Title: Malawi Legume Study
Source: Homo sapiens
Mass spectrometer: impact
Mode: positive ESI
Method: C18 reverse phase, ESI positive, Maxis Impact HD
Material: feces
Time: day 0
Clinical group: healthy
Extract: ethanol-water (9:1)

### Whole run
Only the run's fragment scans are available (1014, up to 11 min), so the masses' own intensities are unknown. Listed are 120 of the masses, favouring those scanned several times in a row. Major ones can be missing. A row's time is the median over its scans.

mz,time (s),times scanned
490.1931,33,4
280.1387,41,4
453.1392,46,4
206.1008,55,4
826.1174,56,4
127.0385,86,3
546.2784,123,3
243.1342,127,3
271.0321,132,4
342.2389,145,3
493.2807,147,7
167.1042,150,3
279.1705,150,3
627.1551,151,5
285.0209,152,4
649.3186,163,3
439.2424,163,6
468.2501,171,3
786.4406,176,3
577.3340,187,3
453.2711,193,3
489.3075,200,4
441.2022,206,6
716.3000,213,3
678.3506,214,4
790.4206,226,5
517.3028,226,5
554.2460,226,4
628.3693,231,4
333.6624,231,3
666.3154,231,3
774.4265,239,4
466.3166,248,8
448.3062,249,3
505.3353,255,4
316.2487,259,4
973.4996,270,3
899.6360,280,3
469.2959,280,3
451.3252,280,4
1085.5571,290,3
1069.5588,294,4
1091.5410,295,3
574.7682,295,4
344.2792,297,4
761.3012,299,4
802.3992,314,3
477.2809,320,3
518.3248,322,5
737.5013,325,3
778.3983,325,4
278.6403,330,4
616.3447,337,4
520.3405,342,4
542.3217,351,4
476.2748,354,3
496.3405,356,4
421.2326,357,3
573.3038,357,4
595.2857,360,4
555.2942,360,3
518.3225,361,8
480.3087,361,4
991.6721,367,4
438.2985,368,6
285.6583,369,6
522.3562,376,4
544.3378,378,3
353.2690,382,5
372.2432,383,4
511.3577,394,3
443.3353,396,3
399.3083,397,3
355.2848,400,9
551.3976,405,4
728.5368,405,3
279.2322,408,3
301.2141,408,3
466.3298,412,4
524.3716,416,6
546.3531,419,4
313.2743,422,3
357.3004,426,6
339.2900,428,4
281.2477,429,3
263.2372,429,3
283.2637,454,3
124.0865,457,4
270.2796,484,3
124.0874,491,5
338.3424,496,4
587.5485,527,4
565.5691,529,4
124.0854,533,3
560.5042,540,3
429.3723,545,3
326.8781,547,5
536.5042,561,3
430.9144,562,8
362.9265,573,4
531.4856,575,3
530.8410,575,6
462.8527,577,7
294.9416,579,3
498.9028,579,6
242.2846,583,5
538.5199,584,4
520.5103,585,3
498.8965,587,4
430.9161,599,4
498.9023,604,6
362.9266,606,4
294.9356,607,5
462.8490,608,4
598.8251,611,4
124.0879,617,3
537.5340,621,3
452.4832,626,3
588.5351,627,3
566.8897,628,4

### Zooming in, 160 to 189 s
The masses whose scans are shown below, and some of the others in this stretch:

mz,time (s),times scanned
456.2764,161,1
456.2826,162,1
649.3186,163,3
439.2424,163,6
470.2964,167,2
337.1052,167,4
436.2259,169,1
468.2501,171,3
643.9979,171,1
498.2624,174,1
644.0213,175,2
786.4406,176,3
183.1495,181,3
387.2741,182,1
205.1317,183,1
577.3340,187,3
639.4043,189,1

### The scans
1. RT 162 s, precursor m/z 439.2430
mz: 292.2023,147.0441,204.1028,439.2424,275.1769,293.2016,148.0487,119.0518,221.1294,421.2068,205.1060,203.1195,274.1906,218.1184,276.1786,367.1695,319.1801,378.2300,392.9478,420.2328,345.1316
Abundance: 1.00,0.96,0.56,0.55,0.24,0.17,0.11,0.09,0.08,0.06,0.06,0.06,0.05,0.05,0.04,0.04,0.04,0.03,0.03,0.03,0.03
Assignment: Tentatively Dicoumaroyl Spermidine, O=C(C=Cc1ccc(O)cc1)NCCCCNCCCNC(=O)C=Cc1ccc(O)cc1 or a related isomer (C25H31N3O4, [M+H]+). What was isolated is the M+1 isotope of that ion.

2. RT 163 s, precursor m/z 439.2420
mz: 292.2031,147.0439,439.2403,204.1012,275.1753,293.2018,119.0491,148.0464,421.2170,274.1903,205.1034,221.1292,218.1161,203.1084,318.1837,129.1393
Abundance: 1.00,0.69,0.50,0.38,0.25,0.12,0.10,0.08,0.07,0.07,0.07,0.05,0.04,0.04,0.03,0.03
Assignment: Tentatively Dicoumaroyl Spermidine, O=C(C=Cc1ccc(O)cc1)NCCCCNCCCNC(=O)C=Cc1ccc(O)cc1 or a related isomer (C25H31N3O4, [M+H]+). What was isolated is the M+1 isotope of that ion.

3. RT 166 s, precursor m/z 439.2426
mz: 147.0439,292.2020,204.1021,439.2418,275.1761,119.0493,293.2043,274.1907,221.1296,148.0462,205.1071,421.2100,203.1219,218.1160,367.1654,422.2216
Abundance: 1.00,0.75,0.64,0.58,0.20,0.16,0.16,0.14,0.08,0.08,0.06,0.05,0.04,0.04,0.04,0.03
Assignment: Likely Dicoumaroyl Spermidine, O=C(C=Cc1ccc(O)cc1)NCCCCNCCCNC(=O)C=Cc1ccc(O)cc1 or a close isomer (C25H31N3O4, [M+H]+). What was isolated is the M+1 isotope of that ion.

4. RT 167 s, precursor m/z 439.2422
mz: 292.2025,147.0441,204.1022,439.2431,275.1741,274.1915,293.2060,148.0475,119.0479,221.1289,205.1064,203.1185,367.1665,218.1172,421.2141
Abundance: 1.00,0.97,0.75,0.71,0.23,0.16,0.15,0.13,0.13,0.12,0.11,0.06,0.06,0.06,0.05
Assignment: Likely Dicoumaroyl Spermidine, O=C(C=Cc1ccc(O)cc1)NCCCCNCCCNC(=O)C=Cc1ccc(O)cc1 or a close isomer (C25H31N3O4, [M+H]+). What was isolated is the M+1 isotope of that ion.

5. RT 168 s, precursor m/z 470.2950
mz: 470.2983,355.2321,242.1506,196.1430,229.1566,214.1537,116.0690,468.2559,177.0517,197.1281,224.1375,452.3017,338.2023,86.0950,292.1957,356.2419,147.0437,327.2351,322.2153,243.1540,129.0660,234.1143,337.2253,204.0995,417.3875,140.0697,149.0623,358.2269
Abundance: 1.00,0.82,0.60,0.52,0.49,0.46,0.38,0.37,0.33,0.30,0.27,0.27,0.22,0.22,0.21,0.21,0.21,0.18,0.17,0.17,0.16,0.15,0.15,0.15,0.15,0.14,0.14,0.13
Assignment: Ion formula probably C22H40N5O6+. This scan alone may not settle the call.

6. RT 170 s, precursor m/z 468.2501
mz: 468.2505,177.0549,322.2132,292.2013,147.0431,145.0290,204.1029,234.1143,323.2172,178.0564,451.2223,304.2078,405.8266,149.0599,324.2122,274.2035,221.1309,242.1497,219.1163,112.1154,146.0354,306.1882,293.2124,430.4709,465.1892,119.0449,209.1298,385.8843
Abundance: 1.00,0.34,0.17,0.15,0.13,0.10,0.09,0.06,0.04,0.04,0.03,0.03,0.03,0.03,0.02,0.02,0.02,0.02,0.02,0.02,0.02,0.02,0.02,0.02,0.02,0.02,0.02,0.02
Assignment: Tentatively COc1cc(C=CC(=O)NCCCCN(CCCN)C(=O)C=Cc2ccc(O)cc2)ccc1O or a related isomer (C26H33N3O5, [M+H]+). Likely class: Cinnamic acids and derivatives.
Ranked candidates for C26H33N3O5 [M+H]+:
COc1cc(C=CC(=O)NCCCCN(CCCN)C(=O)C=Cc2ccc(O)cc2)ccc1O: 11%
COc1cc(C=CC(=O)NCCCCNCCCNC(=O)C=Cc2ccc(O)cc2)ccc1O: 11%
COc1cc(C=CC(=O)N(CCCCN)CCCNC(=O)C=Cc2ccc(O)cc2)ccc1O: 10%
COc1cc(C=CC(=O)NCCCNCCCCNC(=O)C=Cc2ccc(O)cc2)ccc1O: 5%
not listed: 63%
Assigned peaks:
119.0449 C3H7N2O3+
145.0290 C9H5O2+
146.0354 C7H4N3O+
147.0431 C7H5N3O+•
149.0599 C9H9O2+
177.0549 C10H9O3+
204.1029 C12H14NO2+
219.1163 C17H15+
242.1497 C11H20N3O3+
292.2013 C16H26N3O2+
293.2124 C18H29O3+
322.2132 C17H28N3O3+
451.2223 C26H31N2O5+
468.2505 C26H34N3O5+ (precursor)

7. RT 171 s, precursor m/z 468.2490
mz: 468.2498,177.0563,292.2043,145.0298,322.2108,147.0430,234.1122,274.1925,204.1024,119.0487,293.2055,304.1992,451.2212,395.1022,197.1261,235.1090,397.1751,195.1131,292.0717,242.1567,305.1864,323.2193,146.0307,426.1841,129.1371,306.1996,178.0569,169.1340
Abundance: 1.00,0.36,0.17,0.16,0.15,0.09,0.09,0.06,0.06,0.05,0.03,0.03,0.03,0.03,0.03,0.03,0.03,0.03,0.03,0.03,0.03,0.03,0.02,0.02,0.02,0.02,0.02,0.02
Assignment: The ion is C26H34N3O5+.

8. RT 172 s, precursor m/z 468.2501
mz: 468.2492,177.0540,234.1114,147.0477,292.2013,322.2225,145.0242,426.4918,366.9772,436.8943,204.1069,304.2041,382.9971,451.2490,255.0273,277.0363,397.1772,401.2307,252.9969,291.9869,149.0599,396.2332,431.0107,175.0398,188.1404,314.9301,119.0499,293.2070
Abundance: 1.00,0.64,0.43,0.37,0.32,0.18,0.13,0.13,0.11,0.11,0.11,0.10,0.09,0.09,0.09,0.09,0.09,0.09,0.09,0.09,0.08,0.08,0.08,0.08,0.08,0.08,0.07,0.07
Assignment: Tentatively COc1cc(C=CC(=O)NCCCNCCCCNC(=O)C=Cc2ccc(O)cc2)ccc1O or a related isomer (C26H33N3O5, [M+H]+).

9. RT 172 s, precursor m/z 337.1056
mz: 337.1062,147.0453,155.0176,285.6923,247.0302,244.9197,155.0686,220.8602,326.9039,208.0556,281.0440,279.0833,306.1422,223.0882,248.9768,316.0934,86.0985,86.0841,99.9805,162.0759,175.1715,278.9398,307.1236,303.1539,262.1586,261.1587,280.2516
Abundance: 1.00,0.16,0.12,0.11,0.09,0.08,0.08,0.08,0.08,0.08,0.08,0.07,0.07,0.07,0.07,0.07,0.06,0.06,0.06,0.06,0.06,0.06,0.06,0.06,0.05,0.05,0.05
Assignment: The ion is C18H18NaO5+. This ion alone may not settle the call.

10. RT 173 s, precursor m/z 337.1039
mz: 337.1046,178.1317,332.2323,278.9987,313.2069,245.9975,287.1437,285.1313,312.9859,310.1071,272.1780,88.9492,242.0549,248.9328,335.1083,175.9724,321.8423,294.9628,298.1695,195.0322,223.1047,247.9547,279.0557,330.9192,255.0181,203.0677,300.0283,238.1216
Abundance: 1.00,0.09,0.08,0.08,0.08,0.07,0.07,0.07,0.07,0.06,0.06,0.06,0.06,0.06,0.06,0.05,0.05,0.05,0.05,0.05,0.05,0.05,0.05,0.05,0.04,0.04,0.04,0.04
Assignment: Ion formula probably C18H18NaO5+. This ion alone may not settle the call.

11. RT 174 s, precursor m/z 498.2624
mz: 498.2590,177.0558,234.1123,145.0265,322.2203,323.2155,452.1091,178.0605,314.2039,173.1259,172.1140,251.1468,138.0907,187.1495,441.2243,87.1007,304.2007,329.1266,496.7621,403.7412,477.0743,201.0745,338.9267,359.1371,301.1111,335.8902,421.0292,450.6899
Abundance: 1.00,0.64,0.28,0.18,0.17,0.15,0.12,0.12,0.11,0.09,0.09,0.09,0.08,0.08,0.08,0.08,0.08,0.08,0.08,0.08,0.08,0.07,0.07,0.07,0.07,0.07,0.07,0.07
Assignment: The ion is C27H36N3O6+. This scan alone may not settle the call.

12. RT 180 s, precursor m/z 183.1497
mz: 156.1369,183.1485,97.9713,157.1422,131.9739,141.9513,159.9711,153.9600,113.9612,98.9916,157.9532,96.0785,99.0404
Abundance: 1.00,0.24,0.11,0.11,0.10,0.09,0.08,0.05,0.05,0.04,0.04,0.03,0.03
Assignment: The ion is C10H19N2O+. This scan alone may not settle the call.

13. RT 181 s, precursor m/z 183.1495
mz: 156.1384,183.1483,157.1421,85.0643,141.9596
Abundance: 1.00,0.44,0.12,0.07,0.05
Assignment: Likely formula C10H18N2O ([M+H]+, ion C10H19N2O+).
Assigned peaks:
85.0643 C5H9O+
156.1384 C9H18NO+
183.1483 C10H19N2O+ (precursor)

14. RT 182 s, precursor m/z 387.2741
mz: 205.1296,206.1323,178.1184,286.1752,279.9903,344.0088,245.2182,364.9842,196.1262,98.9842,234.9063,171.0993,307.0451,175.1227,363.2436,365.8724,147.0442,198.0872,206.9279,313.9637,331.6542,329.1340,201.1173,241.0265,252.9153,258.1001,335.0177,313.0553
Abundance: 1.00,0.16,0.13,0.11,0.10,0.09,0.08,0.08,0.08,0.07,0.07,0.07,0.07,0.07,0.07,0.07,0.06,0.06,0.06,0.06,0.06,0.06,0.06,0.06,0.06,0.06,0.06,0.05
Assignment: Comes out with scan 13, and together they fit one molecule, C10H18N2O, as [M+H]+ there and [2M+Na]+ here. The ion is then C20H36N4NaO2+.

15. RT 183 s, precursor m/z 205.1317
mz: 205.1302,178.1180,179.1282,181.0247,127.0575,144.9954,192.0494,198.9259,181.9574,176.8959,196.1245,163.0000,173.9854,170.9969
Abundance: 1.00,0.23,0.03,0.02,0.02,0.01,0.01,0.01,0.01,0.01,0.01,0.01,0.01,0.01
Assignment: Comes out with scan 13, and together they fit one molecule, C10H18N2O, as [M+H]+ there and [M+Na]+ here. So this ion is probably C10H18N2NaO+.

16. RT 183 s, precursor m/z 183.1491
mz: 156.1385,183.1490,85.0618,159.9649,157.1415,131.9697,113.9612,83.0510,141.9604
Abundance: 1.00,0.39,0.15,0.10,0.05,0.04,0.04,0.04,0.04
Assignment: Likely formula C10H18N2O ([M+H]+, ion C10H19N2O+). This scan alone may not settle the call.
Assigned peaks:
156.1385 C9H18NO+
183.1490 C10H19N2O+ (precursor)

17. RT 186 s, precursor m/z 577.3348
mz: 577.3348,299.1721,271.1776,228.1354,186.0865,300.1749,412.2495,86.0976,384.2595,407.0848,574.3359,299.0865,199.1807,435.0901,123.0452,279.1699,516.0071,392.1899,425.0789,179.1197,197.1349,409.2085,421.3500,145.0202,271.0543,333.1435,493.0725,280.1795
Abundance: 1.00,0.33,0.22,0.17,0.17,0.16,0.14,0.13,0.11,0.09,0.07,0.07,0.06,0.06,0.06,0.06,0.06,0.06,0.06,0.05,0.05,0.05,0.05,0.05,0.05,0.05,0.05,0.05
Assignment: Ion formula probably C28H45N6O7+.
Assigned peaks:
186.0865 C7H12N3O3+
199.1807 C11H23N2O+
271.1776 C12H23N4O3+
279.1699 C15H23N2O3+
299.1721 C13H23N4O4+
384.2595 C18H34N5O4+
409.2085 C19H29N4O6+
577.3348 C28H45N6O7+ (precursor)

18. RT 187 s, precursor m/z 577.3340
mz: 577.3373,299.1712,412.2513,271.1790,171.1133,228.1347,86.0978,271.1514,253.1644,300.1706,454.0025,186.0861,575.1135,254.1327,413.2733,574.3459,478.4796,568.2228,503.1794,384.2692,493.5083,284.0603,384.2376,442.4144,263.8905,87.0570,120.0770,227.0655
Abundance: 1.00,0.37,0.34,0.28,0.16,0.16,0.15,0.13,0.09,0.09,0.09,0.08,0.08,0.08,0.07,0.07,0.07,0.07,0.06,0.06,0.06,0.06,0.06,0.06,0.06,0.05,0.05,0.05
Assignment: Ion formula probably C28H45N6O7+.
Ranked candidates for C28H44N6O7 [M+H]+:
CCC(C)C(NC(=O)C(N)CCC(N)=O)C(=O)NCC(=O)NC(CC(C)C)C(=O)NC(Cc1ccccc1)C(=O)O: 4%
CCC(C)C(N)C(=O)NC(C)C(=O)NC(CC(N)=O)C(=O)NC(CC(C)C)C(=O)NC(Cc1ccccc1)C(=O)O (in silico): 4%
CCC(C)C(N)C(=O)NC(Cc1ccccc1)C(=O)NC(C)C(=O)NC(CC(N)=O)C(=O)NC(C(=O)O)C(C)CC: 3%
not listed: 89%
Assigned peaks:
120.0770 C3H10N3O2+
171.1133 C8H15N2O2+
227.0655 C9H11N2O5+
228.1347 C10H18N3O3+
253.1644 C11H25O6+
271.1514 C10H19N6O3+
299.1712 C13H23N4O4+
300.1706 C17H22N3O2+
384.2376 C20H34NO6+
412.2513 C26H30N5+
413.2733 C15H37N6O7+
577.3373 C28H45N6O7+ (precursor)

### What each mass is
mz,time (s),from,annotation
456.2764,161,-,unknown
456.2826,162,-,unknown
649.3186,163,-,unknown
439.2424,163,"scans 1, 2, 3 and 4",perhaps an isotope peak of C25H32N3O4+
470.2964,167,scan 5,tentatively C22H40N5O6+
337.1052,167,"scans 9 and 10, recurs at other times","probably C18H18NaO5+ (perhaps background, or a peak's tail)"
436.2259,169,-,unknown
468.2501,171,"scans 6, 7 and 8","tentatively COc1cc(C=CC(=O)NCCCCN(CCCN)C(=O)C=Cc2ccc(O)cc2)ccc1O or an isomer, C26H33N3O5 [M+H]+"
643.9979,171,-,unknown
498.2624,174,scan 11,probably C27H36N3O6+
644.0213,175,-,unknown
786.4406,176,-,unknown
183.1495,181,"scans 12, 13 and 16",probably C10H18N2O [M+H]+
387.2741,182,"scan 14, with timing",probably [2M+Na]+ of the molecule that gives 183.1495 (C10H18N2O)
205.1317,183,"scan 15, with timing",probably [M+Na]+ of the molecule that gives 183.1495 (C10H18N2O)
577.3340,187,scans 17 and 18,tentatively C28H45N6O7+
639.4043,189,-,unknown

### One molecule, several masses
- At 181 s, 3 masses probably come from one molecule, C10H18N2O: 183.1495 [M+H]+, 205.1317 [M+Na]+ and 387.2741 [2M+Na]+.